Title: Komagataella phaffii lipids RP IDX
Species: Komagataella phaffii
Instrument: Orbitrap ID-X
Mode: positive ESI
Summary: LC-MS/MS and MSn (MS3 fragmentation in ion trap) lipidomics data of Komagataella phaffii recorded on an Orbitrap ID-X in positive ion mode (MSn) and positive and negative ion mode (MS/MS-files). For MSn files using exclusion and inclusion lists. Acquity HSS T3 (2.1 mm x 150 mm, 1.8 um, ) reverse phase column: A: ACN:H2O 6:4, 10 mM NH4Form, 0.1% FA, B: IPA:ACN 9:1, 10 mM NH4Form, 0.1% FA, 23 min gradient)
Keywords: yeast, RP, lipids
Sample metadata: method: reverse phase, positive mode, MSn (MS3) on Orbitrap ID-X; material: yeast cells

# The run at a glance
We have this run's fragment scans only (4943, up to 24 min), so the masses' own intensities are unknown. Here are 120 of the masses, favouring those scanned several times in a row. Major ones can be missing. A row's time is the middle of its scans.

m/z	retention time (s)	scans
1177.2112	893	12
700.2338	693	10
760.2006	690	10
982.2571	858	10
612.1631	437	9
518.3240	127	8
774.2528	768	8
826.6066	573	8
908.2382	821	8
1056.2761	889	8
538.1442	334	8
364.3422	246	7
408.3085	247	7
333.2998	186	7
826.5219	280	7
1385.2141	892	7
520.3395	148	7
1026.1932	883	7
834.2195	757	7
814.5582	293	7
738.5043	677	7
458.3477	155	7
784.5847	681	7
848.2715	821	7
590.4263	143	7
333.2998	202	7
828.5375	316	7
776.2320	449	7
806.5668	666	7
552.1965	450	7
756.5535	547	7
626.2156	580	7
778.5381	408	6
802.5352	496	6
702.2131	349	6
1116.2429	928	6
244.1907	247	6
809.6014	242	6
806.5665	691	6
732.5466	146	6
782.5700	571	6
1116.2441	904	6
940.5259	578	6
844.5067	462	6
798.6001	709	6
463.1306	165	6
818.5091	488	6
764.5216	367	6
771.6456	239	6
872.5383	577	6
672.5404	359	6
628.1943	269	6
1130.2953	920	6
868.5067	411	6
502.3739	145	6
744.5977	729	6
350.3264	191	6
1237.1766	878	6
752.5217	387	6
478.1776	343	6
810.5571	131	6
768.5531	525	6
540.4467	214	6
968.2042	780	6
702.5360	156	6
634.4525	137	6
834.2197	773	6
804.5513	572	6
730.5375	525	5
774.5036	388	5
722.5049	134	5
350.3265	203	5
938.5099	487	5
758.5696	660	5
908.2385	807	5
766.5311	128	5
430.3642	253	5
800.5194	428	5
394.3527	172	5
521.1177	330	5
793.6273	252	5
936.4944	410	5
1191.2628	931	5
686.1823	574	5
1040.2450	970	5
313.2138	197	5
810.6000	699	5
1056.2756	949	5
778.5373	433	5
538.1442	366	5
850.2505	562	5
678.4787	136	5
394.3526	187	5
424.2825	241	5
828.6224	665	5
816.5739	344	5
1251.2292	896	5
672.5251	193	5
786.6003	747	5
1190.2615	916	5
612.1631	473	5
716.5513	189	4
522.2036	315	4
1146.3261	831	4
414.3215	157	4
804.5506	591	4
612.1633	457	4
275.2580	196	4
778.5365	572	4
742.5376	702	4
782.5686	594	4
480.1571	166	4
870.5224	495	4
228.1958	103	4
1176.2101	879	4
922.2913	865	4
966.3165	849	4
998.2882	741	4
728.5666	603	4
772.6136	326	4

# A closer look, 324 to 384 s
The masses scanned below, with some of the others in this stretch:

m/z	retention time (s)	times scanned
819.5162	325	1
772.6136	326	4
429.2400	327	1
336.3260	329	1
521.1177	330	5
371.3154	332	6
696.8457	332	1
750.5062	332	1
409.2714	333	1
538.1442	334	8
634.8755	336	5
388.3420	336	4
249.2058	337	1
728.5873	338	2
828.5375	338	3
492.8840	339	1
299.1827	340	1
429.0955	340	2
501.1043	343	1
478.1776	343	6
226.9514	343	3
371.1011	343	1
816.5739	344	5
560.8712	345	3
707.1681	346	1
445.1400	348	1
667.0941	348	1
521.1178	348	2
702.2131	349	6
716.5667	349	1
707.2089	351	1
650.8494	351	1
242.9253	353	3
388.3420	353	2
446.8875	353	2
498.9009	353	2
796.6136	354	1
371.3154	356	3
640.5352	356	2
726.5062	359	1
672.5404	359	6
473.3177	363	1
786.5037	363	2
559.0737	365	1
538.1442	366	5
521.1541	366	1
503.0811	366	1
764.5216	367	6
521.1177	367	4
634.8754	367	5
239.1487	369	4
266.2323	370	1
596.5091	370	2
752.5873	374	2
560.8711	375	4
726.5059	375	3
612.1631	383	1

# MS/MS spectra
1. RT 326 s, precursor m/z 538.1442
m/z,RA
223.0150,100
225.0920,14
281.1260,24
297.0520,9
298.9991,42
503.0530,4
Likely siloxane background ion. A better scan would help confirm this. (p = 0.93)

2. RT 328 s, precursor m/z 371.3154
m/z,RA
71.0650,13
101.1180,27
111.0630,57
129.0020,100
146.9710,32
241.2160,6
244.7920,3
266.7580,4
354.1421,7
Composition C22H43O4+; not identified further. A better scan would help confirm this. Some main peaks are unassigned, so the spectrum may be mixed.

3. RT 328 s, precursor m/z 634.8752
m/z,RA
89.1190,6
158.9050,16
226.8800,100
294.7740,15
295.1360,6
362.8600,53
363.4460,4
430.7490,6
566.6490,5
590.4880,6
Likely salt cluster ion. (p = 0.65)

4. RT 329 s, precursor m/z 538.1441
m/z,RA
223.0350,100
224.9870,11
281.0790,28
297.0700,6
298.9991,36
Likely siloxane background ion. A better scan would help confirm this. (p = 0.93)

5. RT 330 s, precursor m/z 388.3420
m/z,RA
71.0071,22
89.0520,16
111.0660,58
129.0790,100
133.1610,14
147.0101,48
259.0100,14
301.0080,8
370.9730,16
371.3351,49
Composition C22H46NO4+; not identified further. Another ion of the same compound would help confirm this. Some main peaks are unassigned, so the spectrum may be mixed.

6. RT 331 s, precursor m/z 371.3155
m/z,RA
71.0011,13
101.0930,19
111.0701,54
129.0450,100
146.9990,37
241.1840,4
Composition C22H43O4+; not identified further. A better scan would help confirm this. Some main peaks are unassigned, so the spectrum may be mixed.

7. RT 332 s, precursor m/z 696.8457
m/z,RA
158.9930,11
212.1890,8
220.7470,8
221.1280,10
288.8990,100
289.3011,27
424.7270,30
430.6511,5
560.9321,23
Likely inorganic or metal-containing ion. (p = 0.65)

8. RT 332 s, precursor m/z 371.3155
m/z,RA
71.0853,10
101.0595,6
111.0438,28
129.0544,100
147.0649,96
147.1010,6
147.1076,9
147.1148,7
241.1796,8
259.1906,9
C22H43O4+; most likely C22H42O4 as [M+H]+. No structure assigned. (p = 0.96). Class: Fatty Acyls.
Assigned peaks: m/z 71.0853 C5H11+; m/z 101.0595 C5H9O2+; m/z 111.0438 C6H7O2+; m/z 129.0544 C6H9O3+; m/z 147.0649 C6H11O4+; m/z 147.1010 C7H15O3+; m/z 241.1796 C14H25O3+; m/z 259.1906 C14H27O4+

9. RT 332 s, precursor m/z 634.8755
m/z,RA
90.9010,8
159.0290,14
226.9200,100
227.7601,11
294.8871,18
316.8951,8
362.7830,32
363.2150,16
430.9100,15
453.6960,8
Likely salt cluster ion. (p = 0.65)

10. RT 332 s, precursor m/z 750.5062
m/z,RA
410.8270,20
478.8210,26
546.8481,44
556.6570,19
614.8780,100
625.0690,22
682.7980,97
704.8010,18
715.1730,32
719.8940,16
Ion formula probably C42H73NO8P+. A better scan would help confirm this. Some main peaks are unassigned, so the spectrum may be mixed.

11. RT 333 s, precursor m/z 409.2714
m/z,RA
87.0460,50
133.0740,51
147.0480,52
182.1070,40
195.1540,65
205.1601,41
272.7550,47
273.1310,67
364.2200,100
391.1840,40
Composition C22H42KO4+; not identified further. Another ion of the same compound would help confirm this.

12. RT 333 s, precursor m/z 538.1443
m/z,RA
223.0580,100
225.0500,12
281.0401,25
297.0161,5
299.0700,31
Likely siloxane background ion. A better scan would help confirm this. (p = 0.93)

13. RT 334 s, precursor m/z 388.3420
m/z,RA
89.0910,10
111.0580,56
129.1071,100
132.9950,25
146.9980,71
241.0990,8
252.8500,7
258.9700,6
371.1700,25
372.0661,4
Composition C22H46NO4+; not identified further. Another ion of the same compound would help confirm this. Some main peaks are unassigned, so the spectrum may be mixed.

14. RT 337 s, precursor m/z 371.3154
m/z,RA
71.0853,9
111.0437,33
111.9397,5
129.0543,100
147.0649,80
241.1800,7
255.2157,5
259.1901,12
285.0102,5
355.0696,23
C22H43O4+; most likely C22H42O4 as [M+H]+. No structure assigned. (p = 0.95). Class: Fatty Acyls.
Assigned peaks: m/z 71.0853 C5H11+; m/z 111.0437 C6H7O2+; m/z 129.0543 C6H9O3+; m/z 147.0649 C6H11O4+; m/z 241.1800 C14H25O3+; m/z 259.1901 C14H27O4+

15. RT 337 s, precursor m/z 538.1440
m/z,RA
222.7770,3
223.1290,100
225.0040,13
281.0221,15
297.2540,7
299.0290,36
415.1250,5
Likely siloxane background ion. A better scan would help confirm this. (p = 0.93)

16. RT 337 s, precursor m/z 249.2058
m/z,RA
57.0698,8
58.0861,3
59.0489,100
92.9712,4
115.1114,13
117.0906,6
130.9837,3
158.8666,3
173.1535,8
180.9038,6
C13H29O4+; most likely C13H28O4 as [M+H]+. No structure assigned. (p = 0.98). Class: Organooxygen compounds.
Assigned peaks: m/z 57.0698 C4H9+; m/z 59.0489 C3H7O+; m/z 115.1114 C7H15O+; m/z 117.0906 C6H13O2+; m/z 173.1535 C10H21O2+ (loss of C3H8O2)
Candidates for C13H28O4 [M+H]+, with the chance of each: Tri(propylene glycol) butyl ether, CCCCOCC(C)OCC(C)OCC(C)O: 0.11; 2-[2-(2-butoxypropoxy)propoxy]propan-1-ol, CCCCOC(C)COC(C)COC(C)CO: 0.04; 3-[3-(3-butoxypropoxy)propoxy]propan-1-ol, CCCCOCCCOCCCOCCCO: 0.03; other: 0.82

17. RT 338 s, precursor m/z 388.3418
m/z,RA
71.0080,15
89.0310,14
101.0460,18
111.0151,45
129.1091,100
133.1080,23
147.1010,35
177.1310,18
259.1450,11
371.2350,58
Composition C22H46NO4+; not identified further. Another ion of the same compound would help confirm this. Some main peaks are unassigned, so the spectrum may be mixed.

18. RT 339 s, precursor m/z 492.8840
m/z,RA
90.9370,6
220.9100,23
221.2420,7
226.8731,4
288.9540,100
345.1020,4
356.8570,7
Likely inorganic or metal-containing ion. (p = 0.65)

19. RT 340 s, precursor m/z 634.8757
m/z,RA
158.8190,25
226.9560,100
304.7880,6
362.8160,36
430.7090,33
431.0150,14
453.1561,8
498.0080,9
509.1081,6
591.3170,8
Likely salt cluster ion. (p = 0.65)

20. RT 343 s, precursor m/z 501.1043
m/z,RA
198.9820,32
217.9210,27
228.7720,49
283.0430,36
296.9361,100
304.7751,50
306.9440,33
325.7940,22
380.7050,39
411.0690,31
Likely inorganic or metal-containing ion. (p = 0.65)

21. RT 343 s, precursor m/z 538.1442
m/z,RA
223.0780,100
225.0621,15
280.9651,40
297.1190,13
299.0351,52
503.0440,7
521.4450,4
Likely siloxane background ion. A better scan would help confirm this. (p = 0.93)

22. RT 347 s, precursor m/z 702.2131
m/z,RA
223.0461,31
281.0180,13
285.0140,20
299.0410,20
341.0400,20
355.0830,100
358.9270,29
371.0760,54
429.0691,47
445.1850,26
Likely siloxane background ion. A better scan would help confirm this. (p = 0.93)

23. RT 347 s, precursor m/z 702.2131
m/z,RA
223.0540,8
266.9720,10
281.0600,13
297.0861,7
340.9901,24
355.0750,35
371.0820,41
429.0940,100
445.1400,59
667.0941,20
Likely siloxane background ion. A better scan would help confirm this. (p = 0.93)

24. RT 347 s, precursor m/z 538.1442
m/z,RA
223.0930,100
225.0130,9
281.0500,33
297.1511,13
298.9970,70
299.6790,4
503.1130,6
Likely siloxane background ion. A better scan would help confirm this. (p = 0.93)

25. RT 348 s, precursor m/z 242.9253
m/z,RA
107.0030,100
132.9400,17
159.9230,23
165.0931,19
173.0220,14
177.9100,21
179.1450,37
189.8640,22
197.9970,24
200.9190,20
Not annotated.

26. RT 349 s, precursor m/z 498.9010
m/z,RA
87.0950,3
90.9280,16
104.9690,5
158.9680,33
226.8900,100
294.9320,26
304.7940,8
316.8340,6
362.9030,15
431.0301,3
Likely salt cluster ion. (p = 0.65)

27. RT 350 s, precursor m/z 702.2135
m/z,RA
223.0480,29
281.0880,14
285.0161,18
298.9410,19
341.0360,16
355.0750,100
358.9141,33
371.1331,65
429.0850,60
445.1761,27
Likely siloxane background ion. A better scan would help confirm this. (p = 0.93)

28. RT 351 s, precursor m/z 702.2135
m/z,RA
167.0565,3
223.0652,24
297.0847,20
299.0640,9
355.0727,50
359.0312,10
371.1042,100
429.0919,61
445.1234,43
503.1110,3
Likely siloxane background ion. (p = 0.95)

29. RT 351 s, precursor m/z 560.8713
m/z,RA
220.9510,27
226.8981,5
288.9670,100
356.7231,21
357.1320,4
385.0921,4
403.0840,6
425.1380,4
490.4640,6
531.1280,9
Likely inorganic or metal-containing ion. (p = 0.65)

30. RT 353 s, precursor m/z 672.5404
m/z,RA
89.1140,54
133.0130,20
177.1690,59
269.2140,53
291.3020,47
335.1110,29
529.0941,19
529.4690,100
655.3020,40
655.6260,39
Ion formula probably C38H74NO8+.

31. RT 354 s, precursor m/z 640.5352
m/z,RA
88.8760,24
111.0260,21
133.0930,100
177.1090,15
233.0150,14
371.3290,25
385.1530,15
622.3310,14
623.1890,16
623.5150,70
Ion formula probably C34H74NO9+. A better scan would help confirm this.

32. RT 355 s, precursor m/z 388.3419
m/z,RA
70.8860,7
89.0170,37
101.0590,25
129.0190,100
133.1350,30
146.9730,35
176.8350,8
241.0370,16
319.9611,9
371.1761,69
Composition C22H46NO4+; not identified further. Another ion of the same compound would help confirm this. Some main peaks are unassigned, so the spectrum may be mixed.

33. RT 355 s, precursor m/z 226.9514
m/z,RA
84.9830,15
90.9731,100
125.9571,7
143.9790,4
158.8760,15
Likely salt cluster ion. (p = 0.65)

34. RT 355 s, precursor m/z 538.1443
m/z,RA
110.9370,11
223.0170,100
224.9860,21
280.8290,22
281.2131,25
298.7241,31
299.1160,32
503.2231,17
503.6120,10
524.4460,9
Likely siloxane background ion. A better scan would help confirm this. (p = 0.93)

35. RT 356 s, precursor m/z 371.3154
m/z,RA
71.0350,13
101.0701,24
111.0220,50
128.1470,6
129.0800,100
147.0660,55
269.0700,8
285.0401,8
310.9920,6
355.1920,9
Composition C22H43O4+; not identified further. A better scan would help confirm this.

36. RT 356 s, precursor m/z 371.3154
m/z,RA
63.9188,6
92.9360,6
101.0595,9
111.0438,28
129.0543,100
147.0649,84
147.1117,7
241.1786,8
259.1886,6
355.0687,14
C22H43O4+; most likely C22H42O4 as [M+H]+. No structure assigned. (p = 0.95). Class: Fatty Acyls.
Assigned peaks: m/z 101.0595 C5H9O2+; m/z 111.0438 C6H7O2+; m/z 129.0543 C6H9O3+; m/z 147.0649 C6H11O4+; m/z 241.1786 C14H25O3+

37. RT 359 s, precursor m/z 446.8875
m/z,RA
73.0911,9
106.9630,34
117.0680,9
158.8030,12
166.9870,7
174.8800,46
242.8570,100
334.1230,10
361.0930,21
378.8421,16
Likely inorganic or metal-containing ion. (p = 0.65)

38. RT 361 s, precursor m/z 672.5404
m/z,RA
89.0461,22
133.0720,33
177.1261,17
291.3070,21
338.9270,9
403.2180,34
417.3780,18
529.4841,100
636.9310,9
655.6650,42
Ion formula probably C38H74NO8+.

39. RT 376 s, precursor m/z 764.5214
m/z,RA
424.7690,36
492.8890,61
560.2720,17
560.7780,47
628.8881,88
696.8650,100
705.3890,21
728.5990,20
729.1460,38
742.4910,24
Composition C43H75NO8P+; not identified further. A better scan would help confirm this. Some main peaks are unassigned, so the spectrum may be mixed.

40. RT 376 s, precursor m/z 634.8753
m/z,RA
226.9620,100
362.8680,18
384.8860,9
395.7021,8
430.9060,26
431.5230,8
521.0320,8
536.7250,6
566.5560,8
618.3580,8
Likely salt cluster ion. (p = 0.65)

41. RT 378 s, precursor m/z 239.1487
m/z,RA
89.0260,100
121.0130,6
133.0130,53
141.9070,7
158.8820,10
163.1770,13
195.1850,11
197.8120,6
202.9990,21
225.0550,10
Composition C10H23O6+; not identified further. A better scan would help confirm this. Some main peaks are unassigned, so the spectrum may be mixed.

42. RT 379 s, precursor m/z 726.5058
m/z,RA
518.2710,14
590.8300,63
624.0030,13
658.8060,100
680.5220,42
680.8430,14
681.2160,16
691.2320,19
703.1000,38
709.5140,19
Ion formula probably C40H73NO8P+. A better scan would help confirm this. Some main peaks are unassigned, so the spectrum may be mixed.

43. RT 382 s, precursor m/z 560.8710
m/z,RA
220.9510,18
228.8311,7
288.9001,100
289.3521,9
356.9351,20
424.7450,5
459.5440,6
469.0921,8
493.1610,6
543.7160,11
Likely inorganic or metal-containing ion. (p = 0.65)

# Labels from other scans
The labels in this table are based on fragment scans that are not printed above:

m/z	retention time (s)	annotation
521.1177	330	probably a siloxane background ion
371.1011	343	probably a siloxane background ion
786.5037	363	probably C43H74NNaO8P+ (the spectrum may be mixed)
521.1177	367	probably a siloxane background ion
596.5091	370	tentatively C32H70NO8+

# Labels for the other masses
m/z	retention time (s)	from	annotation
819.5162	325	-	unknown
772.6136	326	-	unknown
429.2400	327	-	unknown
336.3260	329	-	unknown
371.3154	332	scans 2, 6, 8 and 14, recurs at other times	probably C22H42O4 [M+H]+ (perhaps background, or a peak's tail)
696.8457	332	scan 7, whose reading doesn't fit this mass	unknown
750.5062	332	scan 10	tentatively C42H73NO8P+ (the spectrum may be mixed)
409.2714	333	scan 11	probably C22H42KO4+
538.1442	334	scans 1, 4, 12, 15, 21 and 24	probably a siloxane background ion
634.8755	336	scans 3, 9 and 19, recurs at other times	probably a salt cluster ion (perhaps background, or a peak's tail)
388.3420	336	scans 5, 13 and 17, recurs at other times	probably C22H46NO4+ (the spectrum may be mixed) (perhaps background, or a peak's tail)
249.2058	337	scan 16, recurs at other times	probably C13H28O4 [M+H]+ (perhaps background, or a peak's tail)
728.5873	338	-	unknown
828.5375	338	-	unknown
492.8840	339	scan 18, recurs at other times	probably an inorganic or metal-containing ion (perhaps background, or a peak's tail)
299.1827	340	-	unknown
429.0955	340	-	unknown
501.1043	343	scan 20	probably an inorganic or metal-containing ion
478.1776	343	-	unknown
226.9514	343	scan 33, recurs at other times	probably a salt cluster ion (perhaps background, or a peak's tail)
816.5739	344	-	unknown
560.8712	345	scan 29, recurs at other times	probably an inorganic or metal-containing ion (perhaps background, or a peak's tail)
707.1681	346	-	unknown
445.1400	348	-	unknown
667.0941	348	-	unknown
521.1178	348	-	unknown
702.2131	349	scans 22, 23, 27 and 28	probably a siloxane background ion
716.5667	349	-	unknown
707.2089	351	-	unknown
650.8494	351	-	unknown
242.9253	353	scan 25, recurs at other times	unknown (perhaps background, or a peak's tail)
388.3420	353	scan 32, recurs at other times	probably C22H46NO4+ (the spectrum may be mixed) (perhaps background, or a peak's tail)
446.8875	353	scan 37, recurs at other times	probably an inorganic or metal-containing ion (perhaps background, or a peak's tail)
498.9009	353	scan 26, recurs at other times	probably a salt cluster ion (perhaps background, or a peak's tail)
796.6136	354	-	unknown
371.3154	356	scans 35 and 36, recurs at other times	probably C22H42O4 [M+H]+ (perhaps background, or a peak's tail)
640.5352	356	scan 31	tentatively C34H74NO9+
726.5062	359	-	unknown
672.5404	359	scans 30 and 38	tentatively C38H74NO8+
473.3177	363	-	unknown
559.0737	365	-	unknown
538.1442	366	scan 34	probably a siloxane background ion
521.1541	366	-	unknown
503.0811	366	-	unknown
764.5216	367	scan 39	probably C43H75NO8P+ (the spectrum may be mixed)
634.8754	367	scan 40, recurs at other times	probably a salt cluster ion (perhaps background, or a peak's tail)
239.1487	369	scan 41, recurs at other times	probably C10H23O6+ (the spectrum may be mixed) (perhaps background, or a peak's tail)
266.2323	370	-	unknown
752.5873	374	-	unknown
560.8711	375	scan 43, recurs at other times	probably an inorganic or metal-containing ion (perhaps background, or a peak's tail)
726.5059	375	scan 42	tentatively C40H73NO8P+ (the spectrum may be mixed)
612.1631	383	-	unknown